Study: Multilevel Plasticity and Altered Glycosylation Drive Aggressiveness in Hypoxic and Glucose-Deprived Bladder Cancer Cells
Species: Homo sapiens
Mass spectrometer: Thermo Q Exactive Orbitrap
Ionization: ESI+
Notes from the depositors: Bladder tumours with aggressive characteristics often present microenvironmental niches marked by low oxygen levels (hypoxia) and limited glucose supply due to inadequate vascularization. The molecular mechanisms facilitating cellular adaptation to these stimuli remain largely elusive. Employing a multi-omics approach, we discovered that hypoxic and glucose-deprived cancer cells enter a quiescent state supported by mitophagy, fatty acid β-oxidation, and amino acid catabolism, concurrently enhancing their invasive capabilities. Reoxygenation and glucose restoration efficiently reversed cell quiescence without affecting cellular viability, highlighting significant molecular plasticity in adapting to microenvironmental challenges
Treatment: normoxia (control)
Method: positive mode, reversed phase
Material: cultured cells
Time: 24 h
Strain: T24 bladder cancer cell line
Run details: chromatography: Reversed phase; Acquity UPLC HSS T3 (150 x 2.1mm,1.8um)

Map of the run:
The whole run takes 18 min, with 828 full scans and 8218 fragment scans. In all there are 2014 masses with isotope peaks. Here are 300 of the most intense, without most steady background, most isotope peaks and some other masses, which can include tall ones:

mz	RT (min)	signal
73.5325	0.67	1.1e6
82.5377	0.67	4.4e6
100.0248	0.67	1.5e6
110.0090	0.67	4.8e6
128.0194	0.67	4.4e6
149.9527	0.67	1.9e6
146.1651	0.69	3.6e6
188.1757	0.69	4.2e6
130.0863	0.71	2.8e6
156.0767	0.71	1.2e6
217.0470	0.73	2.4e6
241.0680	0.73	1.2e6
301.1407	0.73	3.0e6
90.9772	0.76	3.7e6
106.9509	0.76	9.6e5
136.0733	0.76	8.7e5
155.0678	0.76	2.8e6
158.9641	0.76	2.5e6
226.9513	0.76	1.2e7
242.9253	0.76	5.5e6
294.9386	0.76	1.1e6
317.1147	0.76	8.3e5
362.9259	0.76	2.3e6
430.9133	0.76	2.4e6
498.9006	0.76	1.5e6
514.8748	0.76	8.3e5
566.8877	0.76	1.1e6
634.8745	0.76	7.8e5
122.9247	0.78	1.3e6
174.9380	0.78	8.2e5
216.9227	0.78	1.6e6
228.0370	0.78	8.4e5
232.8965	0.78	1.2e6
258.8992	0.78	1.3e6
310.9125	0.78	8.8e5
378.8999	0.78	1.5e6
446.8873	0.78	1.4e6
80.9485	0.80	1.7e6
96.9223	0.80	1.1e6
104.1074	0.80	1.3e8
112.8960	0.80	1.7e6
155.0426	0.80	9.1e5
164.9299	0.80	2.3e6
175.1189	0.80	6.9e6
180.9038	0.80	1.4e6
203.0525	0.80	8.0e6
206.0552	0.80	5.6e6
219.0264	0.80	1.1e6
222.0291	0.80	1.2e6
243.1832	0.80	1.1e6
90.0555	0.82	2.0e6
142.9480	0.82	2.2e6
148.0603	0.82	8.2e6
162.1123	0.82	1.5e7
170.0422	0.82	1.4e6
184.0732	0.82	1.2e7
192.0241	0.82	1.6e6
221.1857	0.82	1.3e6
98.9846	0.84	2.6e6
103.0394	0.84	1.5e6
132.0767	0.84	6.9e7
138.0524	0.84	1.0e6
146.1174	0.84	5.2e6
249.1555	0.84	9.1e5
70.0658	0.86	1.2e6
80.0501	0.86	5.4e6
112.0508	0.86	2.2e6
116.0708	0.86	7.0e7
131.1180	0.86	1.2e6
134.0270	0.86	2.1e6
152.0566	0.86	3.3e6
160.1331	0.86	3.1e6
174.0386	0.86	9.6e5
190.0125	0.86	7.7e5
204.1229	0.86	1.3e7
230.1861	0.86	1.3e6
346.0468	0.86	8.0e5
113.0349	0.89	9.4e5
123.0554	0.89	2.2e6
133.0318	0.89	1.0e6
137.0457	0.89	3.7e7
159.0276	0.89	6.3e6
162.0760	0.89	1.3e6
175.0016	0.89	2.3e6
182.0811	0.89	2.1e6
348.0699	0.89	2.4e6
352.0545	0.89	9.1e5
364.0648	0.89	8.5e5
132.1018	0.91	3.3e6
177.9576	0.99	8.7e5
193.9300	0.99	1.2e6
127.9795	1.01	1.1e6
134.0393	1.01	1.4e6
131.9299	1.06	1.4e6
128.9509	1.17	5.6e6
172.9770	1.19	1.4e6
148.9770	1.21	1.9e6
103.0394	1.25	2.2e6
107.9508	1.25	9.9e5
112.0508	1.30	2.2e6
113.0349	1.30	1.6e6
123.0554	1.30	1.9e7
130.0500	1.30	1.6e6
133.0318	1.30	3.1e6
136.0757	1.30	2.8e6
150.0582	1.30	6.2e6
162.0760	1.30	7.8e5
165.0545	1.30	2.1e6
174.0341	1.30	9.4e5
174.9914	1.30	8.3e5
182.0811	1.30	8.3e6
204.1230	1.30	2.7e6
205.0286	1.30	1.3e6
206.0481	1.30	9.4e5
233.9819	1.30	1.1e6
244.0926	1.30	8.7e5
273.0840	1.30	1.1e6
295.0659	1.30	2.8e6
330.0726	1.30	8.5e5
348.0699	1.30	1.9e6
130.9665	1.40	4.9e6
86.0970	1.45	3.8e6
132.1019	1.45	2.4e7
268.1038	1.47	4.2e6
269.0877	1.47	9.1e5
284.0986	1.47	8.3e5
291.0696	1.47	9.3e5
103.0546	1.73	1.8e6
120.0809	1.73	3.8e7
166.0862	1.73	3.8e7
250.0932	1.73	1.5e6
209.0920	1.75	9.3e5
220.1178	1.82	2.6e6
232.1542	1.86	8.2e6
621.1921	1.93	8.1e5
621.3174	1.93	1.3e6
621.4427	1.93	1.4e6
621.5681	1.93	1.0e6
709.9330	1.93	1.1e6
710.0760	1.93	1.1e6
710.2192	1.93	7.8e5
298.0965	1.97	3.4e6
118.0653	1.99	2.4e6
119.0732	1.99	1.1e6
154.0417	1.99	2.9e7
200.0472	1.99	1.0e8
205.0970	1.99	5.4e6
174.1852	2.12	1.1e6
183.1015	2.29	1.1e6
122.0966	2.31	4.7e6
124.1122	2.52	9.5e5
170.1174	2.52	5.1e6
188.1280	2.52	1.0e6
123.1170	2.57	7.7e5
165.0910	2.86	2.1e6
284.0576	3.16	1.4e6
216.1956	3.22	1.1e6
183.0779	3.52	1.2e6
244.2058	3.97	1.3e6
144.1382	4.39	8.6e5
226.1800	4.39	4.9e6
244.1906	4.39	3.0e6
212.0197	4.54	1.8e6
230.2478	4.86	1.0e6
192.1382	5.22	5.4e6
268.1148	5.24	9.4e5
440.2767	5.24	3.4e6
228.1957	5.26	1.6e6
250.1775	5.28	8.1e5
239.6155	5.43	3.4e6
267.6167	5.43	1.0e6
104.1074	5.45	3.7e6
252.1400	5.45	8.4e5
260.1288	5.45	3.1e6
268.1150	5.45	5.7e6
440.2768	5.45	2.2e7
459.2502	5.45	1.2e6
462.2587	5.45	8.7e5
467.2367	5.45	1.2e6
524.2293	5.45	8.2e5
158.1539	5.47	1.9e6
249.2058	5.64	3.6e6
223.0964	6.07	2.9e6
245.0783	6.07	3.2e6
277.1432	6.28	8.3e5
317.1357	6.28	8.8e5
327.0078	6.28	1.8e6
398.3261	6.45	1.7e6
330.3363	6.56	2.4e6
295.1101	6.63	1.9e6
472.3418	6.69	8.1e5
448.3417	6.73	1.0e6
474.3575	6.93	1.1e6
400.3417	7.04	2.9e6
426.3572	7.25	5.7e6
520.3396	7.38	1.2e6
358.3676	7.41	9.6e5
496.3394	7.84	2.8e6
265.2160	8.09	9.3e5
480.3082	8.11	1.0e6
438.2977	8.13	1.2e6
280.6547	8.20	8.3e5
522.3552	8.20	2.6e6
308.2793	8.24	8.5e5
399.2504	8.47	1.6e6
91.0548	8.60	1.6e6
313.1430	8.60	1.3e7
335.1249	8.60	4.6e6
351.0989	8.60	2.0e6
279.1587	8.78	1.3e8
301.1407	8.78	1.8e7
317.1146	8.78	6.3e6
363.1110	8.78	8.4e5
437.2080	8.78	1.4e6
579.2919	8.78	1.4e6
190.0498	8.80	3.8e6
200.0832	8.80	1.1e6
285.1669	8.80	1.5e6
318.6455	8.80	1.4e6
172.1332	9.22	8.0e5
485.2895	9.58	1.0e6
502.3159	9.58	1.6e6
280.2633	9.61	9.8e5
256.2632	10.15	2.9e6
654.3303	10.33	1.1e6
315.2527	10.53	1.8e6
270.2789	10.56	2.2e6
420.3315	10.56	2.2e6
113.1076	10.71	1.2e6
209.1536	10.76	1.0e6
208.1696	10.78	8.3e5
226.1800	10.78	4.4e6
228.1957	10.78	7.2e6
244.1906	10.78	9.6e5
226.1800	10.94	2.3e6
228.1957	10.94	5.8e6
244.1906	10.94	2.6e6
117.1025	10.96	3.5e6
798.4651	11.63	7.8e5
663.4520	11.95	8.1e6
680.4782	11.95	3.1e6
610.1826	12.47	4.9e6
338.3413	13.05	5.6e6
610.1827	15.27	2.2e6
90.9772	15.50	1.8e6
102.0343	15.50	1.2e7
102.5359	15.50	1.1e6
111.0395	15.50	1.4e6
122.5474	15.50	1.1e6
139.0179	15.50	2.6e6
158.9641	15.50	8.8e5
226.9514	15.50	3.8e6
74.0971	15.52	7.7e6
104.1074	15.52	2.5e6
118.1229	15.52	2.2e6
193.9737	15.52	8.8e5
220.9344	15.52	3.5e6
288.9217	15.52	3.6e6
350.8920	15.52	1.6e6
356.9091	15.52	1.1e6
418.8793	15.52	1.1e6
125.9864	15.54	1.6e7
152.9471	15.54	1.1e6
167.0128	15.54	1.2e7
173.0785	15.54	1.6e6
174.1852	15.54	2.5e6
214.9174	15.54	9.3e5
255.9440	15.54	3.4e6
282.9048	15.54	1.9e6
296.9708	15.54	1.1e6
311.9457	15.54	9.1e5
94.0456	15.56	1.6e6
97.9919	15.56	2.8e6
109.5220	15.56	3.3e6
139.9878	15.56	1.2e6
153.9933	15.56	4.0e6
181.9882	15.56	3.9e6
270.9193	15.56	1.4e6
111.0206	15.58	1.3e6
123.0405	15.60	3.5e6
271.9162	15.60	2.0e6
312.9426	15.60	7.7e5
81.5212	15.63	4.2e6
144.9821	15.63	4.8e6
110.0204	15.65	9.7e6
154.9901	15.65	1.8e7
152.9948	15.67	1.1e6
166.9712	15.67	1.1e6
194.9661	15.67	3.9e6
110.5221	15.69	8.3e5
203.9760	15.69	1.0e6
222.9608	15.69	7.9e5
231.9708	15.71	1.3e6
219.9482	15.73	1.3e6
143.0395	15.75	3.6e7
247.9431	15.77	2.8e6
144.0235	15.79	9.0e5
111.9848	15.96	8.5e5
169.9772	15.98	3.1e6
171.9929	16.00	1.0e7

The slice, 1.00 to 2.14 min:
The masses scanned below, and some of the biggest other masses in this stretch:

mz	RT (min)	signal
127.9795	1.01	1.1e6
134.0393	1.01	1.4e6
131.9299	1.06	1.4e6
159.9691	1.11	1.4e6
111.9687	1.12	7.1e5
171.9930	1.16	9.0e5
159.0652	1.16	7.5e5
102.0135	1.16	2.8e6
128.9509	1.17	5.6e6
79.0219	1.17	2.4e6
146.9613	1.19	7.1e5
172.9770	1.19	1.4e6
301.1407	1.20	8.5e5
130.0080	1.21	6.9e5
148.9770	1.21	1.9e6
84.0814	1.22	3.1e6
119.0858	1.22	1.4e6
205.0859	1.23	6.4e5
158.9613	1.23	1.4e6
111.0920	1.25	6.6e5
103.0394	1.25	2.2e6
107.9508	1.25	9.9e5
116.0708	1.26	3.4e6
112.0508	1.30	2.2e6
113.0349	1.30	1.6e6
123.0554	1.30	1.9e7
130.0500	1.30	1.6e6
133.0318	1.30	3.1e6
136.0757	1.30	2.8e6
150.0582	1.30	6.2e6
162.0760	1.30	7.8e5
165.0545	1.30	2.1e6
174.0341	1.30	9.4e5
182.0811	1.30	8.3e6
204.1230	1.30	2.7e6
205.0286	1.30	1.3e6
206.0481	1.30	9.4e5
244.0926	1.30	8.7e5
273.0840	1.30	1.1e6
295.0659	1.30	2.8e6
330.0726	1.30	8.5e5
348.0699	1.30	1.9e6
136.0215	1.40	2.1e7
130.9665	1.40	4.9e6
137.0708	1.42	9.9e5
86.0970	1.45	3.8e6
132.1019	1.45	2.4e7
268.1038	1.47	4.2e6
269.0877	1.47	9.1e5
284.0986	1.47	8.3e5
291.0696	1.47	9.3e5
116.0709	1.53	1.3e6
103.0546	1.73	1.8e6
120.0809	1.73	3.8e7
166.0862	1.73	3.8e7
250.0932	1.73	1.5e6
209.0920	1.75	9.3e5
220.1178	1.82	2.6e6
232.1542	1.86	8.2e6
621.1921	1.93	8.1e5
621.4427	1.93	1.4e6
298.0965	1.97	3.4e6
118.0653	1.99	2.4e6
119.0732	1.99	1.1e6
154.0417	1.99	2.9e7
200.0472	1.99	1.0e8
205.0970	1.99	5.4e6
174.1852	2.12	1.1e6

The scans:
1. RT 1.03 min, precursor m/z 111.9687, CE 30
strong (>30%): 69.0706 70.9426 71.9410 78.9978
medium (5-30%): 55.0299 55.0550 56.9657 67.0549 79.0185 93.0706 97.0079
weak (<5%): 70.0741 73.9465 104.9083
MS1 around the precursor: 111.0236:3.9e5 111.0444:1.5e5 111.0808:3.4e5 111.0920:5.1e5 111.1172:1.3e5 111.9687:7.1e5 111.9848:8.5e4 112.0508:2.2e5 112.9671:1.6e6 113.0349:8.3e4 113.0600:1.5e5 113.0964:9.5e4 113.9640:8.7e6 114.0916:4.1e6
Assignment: No formula scored well. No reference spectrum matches.

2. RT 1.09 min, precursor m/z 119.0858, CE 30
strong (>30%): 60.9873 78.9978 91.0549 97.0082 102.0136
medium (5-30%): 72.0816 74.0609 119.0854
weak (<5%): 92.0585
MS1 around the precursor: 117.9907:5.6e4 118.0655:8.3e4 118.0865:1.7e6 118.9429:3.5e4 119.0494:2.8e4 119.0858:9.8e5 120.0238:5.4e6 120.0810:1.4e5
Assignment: Precursor loses C2H4 to 91.0549. Fragments with one fitting formula: 91.0549 C7H7+. No formula scored well. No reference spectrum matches.

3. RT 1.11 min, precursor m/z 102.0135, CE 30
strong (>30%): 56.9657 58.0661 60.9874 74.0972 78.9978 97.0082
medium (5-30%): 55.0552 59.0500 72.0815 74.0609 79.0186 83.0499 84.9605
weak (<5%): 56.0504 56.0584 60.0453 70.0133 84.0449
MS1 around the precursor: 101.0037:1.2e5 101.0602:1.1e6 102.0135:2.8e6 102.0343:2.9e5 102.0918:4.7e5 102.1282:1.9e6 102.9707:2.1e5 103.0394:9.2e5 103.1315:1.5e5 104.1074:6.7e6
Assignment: No formula scored well. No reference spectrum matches. The spectrum may be mixed.

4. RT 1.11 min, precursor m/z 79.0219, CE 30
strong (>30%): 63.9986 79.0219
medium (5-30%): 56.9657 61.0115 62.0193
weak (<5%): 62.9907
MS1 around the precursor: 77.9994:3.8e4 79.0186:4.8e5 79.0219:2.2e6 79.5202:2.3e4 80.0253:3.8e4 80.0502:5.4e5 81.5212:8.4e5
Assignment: Tentative composition C2H7OS+.
Ranked candidates for C2H6OS [M+H]+: Dimethyl sulfoxide, C[S+](C)[O-] (41%); 2-Mercaptoethanol, OCCS (4%); none of these (55%)
Peak formulas, by exact mass: m/z 79.0219 C2H7OS+ (precursor); m/z 61.0115 C2H5S+ (loss of H2O)

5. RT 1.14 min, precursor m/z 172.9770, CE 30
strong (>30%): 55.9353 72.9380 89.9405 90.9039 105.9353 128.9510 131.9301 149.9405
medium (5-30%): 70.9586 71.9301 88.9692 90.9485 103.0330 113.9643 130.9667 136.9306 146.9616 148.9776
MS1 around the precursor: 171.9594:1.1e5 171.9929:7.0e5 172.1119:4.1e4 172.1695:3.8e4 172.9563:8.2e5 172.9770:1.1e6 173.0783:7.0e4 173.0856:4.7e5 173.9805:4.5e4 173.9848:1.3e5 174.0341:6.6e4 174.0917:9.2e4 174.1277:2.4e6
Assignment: Likely inorganic or metal-containing ion. The spectrum may be mixed.

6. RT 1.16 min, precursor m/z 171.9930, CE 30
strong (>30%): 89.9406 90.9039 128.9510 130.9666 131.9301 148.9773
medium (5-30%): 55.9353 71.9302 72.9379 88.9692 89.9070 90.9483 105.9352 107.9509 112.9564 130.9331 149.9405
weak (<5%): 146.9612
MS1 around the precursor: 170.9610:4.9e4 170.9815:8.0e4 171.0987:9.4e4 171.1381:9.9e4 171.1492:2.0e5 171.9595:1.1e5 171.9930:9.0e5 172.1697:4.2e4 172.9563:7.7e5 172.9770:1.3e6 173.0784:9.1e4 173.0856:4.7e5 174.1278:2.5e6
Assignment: Likely inorganic or metal-containing ion.

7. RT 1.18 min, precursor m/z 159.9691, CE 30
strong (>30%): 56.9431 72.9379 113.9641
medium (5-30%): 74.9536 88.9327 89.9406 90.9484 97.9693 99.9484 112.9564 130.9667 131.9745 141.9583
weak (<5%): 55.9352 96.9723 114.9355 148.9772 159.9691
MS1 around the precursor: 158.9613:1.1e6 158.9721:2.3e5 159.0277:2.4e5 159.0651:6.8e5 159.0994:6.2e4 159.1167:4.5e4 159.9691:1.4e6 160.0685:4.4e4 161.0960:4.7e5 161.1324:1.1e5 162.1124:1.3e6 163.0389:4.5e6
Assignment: Likely inorganic or metal-containing ion.

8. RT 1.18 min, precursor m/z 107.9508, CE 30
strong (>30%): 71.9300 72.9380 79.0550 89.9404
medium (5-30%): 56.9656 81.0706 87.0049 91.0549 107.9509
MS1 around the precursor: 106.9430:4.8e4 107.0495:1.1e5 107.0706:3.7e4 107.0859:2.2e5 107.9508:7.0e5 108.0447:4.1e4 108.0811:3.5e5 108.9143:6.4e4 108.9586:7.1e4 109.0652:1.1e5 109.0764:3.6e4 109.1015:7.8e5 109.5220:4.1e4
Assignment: Probably not a sample metabolite as such: iron adduct ion, FeH4O3+.

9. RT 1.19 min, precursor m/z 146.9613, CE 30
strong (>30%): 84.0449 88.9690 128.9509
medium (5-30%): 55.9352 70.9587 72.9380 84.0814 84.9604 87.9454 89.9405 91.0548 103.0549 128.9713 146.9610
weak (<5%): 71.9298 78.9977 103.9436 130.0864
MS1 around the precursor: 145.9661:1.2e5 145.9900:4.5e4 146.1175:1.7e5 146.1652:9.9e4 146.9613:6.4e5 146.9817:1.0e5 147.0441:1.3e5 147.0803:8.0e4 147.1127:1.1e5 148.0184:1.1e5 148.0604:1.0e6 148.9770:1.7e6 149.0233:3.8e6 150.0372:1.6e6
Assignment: Likely inorganic or metal-containing ion. The spectrum may be mixed.

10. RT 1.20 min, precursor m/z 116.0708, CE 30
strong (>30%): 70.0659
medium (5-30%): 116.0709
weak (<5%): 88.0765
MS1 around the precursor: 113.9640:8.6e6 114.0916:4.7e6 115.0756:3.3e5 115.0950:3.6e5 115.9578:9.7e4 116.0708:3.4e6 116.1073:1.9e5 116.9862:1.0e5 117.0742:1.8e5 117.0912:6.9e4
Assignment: [M+H]+ of C5H9NO2: Proline, O=C(O)C1CCCN1.
Ranked candidates for C5H9NO2 [M+H]+: Proline, O=C(O)C1CCCN1 (91%); none of these (9%)
Peak formulas, by exact mass: m/z 116.0709 C5H10NO2+ (precursor); m/z 70.0659 C4H8N+ pyrrolinium (proline/pyrrolidine immonium)

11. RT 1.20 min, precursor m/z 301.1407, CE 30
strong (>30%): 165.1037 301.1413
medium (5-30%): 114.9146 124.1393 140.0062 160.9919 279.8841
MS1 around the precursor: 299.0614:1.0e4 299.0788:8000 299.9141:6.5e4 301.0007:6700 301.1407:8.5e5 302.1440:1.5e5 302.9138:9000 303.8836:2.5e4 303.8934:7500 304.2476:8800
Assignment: Tentative composition C16H22NaO4+. A better scan would help confirm this. Some main peaks are unassigned, so the spectrum may be mixed.

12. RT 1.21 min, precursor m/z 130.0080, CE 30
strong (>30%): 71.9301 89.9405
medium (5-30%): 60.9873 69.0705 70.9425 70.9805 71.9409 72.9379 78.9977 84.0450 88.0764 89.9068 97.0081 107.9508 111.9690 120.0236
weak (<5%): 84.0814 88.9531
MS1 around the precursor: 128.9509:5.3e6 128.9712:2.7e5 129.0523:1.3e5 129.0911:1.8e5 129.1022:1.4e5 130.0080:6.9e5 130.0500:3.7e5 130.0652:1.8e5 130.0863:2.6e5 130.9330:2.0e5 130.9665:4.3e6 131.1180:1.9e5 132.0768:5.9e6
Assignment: Likely inorganic or metal-containing ion. The spectrum may be mixed.

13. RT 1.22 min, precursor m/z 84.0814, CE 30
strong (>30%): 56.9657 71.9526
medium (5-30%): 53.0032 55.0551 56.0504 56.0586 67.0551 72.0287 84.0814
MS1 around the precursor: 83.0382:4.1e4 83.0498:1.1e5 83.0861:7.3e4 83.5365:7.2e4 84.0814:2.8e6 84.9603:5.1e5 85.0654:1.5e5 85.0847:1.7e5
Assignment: Precursor loses NH3 to 67.0551. Fragments with one fitting formula: 67.0551 C5H7+. No formula scored well. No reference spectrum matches.

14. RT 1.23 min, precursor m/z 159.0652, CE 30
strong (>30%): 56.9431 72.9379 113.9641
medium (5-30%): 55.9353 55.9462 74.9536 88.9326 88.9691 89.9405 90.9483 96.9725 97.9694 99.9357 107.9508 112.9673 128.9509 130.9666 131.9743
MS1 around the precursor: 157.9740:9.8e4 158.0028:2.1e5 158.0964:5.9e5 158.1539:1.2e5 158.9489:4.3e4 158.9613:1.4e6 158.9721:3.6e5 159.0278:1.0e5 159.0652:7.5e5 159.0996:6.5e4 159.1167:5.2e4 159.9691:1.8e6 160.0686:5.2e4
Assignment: Likely inorganic or metal-containing ion. A better scan would help confirm this. The spectrum may be mixed.

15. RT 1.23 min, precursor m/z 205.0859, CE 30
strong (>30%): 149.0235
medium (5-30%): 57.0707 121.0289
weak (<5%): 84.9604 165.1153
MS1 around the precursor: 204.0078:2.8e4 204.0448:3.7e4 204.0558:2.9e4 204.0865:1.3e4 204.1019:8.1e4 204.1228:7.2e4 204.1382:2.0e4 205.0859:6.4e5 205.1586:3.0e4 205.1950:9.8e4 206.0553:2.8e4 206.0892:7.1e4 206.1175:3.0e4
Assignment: Composition C12H13O3+; not identified further.
Ranked candidates for C12H14O4 [M+H-H2O]+: Diethyl phthalate, CCOC(=O)c1ccccc1C(=O)OCC (27%); Monobutyl phthalate, CCCCOC(=O)c1ccccc1C(=O)O (6%); none of these (67%)
Peak formulas, by exact mass: m/z 149.0235 C8H5O3+ (loss of C4H8); m/z 121.0289 C7H5O2+ (loss of C5H8O); m/z 57.0707 C4H9+

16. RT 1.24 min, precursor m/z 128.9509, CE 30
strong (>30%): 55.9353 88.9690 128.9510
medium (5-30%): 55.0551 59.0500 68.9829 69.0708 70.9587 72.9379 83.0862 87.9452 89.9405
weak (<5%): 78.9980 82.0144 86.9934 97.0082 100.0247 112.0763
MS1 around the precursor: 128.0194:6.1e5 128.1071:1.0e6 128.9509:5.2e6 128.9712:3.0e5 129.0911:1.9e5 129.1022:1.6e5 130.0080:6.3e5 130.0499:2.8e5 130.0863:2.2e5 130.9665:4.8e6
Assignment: Probably not a sample metabolite as such: iron adduct ion, FeC2H3NO2+.

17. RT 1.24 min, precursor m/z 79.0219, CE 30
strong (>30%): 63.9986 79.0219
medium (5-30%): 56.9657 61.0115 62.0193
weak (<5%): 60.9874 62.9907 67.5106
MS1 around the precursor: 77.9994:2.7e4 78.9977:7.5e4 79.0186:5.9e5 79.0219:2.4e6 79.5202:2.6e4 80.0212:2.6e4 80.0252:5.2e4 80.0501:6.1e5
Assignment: Tentative composition C2H7OS+.
Ranked candidates for C2H6OS [M+H]+: Dimethyl sulfoxide, C[S+](C)[O-] (41%); 2-Mercaptoethanol, OCCS (4%); none of these (55%)
Peak formulas, by exact mass: m/z 79.0219 C2H7OS+ (precursor); m/z 61.0115 C2H5S+ (loss of H2O)

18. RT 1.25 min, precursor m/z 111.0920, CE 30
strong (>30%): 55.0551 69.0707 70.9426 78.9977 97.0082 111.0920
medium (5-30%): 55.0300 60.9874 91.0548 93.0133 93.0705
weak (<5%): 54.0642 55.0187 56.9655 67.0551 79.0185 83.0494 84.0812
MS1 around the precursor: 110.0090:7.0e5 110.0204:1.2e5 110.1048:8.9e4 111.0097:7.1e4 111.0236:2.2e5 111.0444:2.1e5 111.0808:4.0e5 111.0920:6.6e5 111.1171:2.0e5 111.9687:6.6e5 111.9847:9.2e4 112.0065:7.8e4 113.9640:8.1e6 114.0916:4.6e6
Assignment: Fragments with one fitting formula: 69.0707 C5H9+, 55.0551 C4H7+. No formula scored well. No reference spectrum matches. The spectrum may be mixed.

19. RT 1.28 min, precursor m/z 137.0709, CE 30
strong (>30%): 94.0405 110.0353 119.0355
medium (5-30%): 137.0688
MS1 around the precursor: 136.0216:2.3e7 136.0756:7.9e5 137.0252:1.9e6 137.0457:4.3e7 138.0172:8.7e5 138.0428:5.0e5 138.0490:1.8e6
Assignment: Composition C7H9N2O+; not identified further. A better scan would help confirm this. The spectrum may be mixed.

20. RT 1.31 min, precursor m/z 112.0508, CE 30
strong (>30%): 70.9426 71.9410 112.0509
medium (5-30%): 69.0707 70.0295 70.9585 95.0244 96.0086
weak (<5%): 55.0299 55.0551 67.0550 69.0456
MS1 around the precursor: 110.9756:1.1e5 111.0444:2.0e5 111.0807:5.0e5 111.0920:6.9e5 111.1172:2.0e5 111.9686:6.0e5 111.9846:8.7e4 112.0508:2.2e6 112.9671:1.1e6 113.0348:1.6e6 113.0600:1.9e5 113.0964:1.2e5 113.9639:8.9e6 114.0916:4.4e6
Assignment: Tentative composition C4H6N3O+. This spectrum alone may not be enough to confirm it.

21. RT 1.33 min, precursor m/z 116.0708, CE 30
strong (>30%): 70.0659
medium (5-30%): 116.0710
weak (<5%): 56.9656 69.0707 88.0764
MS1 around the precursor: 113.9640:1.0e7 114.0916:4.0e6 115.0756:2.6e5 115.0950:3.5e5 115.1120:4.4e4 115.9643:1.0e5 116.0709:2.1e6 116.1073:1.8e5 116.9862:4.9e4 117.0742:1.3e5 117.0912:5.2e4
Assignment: Composition C5H10NO2+; not identified further.
Ranked candidates for C5H9NO2 [M+H]+: Proline, O=C(O)C1CCCN1 (27%); none of these (73%)
Peak formulas, by exact mass: m/z 116.0710 C5H10NO2+ (precursor); m/z 88.0764 C4H10NO+ (loss of CO); m/z 70.0659 C4H8N+ (loss of CH2O2)

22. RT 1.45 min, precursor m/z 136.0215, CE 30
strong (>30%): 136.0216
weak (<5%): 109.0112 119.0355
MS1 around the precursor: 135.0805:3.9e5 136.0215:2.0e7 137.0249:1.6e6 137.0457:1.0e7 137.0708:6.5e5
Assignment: Composition C7H6NS+; not identified further.
Peak formulas, by exact mass: m/z 136.0216 C7H6NS+ (precursor); m/z 109.0112 C6H5S+ (loss of HCN)

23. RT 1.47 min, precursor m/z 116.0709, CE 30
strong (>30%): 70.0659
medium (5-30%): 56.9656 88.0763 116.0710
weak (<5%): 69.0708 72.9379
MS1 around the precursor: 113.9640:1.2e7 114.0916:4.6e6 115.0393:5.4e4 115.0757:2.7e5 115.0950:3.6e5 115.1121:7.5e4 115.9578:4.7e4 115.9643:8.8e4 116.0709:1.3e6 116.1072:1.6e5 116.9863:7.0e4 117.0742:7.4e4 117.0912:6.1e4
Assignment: [M+H]+ of C5H9NO2: Proline, O=C(O)C1CCCN1.
Ranked candidates for C5H9NO2 [M+H]+: Proline, O=C(O)C1CCCN1 (90%); none of these (10%)
Peak formulas, by exact mass: m/z 116.0710 C5H10NO2+ (precursor); m/z 88.0763 C4H10NO+ (loss of CO); m/z 70.0659 C4H8N+ pyrrolinium (proline/pyrrolidine immonium)

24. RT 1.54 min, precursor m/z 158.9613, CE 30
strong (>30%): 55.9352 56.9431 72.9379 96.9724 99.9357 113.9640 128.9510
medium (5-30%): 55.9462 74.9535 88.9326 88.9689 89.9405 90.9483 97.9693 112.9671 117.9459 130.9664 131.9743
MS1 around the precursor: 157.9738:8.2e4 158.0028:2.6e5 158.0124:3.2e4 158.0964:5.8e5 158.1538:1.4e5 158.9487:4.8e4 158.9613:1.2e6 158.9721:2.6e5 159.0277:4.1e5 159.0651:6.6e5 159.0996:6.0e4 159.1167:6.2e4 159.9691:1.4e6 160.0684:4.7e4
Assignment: Likely inorganic or metal-containing ion. The spectrum may be mixed.

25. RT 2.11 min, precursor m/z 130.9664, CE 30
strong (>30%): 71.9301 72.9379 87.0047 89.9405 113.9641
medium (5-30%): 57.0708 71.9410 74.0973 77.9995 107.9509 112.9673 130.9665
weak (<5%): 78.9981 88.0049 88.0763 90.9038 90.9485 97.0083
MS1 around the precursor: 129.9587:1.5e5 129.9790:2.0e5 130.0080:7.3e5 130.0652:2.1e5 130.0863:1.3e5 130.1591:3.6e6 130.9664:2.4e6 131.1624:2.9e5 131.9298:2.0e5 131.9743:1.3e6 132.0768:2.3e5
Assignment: Likely inorganic or metal-containing ion.

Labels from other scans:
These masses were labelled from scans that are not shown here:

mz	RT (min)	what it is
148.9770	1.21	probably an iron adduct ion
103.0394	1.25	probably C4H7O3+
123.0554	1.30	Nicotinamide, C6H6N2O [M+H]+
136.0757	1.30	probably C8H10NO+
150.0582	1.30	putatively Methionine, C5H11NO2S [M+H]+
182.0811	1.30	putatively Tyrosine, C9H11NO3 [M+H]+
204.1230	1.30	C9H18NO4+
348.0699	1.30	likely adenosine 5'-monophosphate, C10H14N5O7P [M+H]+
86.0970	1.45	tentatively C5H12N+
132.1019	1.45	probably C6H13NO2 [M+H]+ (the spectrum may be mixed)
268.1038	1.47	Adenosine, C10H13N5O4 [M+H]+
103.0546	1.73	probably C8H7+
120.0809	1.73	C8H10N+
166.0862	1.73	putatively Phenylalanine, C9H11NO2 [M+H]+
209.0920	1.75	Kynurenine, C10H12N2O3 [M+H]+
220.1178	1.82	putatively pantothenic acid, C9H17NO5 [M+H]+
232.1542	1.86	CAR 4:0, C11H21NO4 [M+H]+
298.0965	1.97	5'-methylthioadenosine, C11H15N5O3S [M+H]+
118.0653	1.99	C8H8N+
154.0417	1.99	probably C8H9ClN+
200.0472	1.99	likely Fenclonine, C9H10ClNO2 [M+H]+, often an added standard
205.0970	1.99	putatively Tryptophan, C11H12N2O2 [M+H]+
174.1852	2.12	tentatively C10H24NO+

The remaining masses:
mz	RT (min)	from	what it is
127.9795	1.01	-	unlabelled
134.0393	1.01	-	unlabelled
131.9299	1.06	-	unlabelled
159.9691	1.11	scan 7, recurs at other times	probably an inorganic or metal-containing ion (perhaps background, or a peak's tail)
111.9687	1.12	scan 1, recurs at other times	unlabelled (perhaps background, or a peak's tail)
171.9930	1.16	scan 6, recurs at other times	probably an inorganic or metal-containing ion (perhaps background, or a peak's tail)
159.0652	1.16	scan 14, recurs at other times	probably an inorganic or metal-containing ion (perhaps background, or a peak's tail)
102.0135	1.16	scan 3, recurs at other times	unlabelled (perhaps background, or a peak's tail)
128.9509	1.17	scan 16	probably an iron adduct ion
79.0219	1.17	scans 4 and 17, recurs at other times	tentatively C2H7OS+ (perhaps background, or a peak's tail)
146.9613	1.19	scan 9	probably an inorganic or metal-containing ion
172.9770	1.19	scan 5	probably an inorganic or metal-containing ion
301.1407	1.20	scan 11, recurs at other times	tentatively C16H22NaO4+ (the spectrum may be mixed) (perhaps background, or a peak's tail)
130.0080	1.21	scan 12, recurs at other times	probably an inorganic or metal-containing ion (perhaps background, or a peak's tail)
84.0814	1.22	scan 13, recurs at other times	unlabelled (perhaps background, or a peak's tail)
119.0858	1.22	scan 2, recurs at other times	unlabelled (perhaps background, or a peak's tail)
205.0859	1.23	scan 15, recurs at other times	C12H13O3+ (perhaps background, or a peak's tail)
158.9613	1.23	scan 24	probably an inorganic or metal-containing ion
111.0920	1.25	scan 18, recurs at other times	unlabelled (perhaps background, or a peak's tail)
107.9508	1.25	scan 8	probably an iron adduct ion
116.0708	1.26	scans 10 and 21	Proline, C5H9NO2 [M+H]+
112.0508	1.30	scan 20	tentatively C4H6N3O+
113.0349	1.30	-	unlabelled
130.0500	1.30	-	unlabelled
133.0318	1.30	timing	probably [M+H-NH3]+ of the molecule that gives 150.0582 (putatively Methionine)
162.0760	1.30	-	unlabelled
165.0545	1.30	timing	probably [M+H-NH3]+ of the molecule that gives 182.0811 (putatively Tyrosine)
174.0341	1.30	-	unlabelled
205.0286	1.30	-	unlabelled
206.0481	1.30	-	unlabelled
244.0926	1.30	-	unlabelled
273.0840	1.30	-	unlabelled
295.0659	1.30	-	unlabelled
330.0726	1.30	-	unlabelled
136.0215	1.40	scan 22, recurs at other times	C7H6NS+ (perhaps background, or a peak's tail)
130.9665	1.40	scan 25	probably an inorganic or metal-containing ion
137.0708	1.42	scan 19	probably C7H9N2O+ (the spectrum may be mixed)
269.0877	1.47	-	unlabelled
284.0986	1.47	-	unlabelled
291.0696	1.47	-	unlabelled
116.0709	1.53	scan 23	Proline, C5H9NO2 [M+H]+
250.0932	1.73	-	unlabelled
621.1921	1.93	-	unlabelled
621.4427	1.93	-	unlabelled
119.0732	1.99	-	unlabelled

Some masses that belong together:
- At 1.30 min, 2 masses probably come from one molecule, putatively Tyrosine (C9H11NO3): 182.0811 [M+H]+ and 165.0545 [M+H-NH3]+.
- At 1.30 min, 2 masses probably come from one molecule, putatively Methionine (C5H11NO2S): 150.0582 [M+H]+ and 133.0318 [M+H-NH3]+.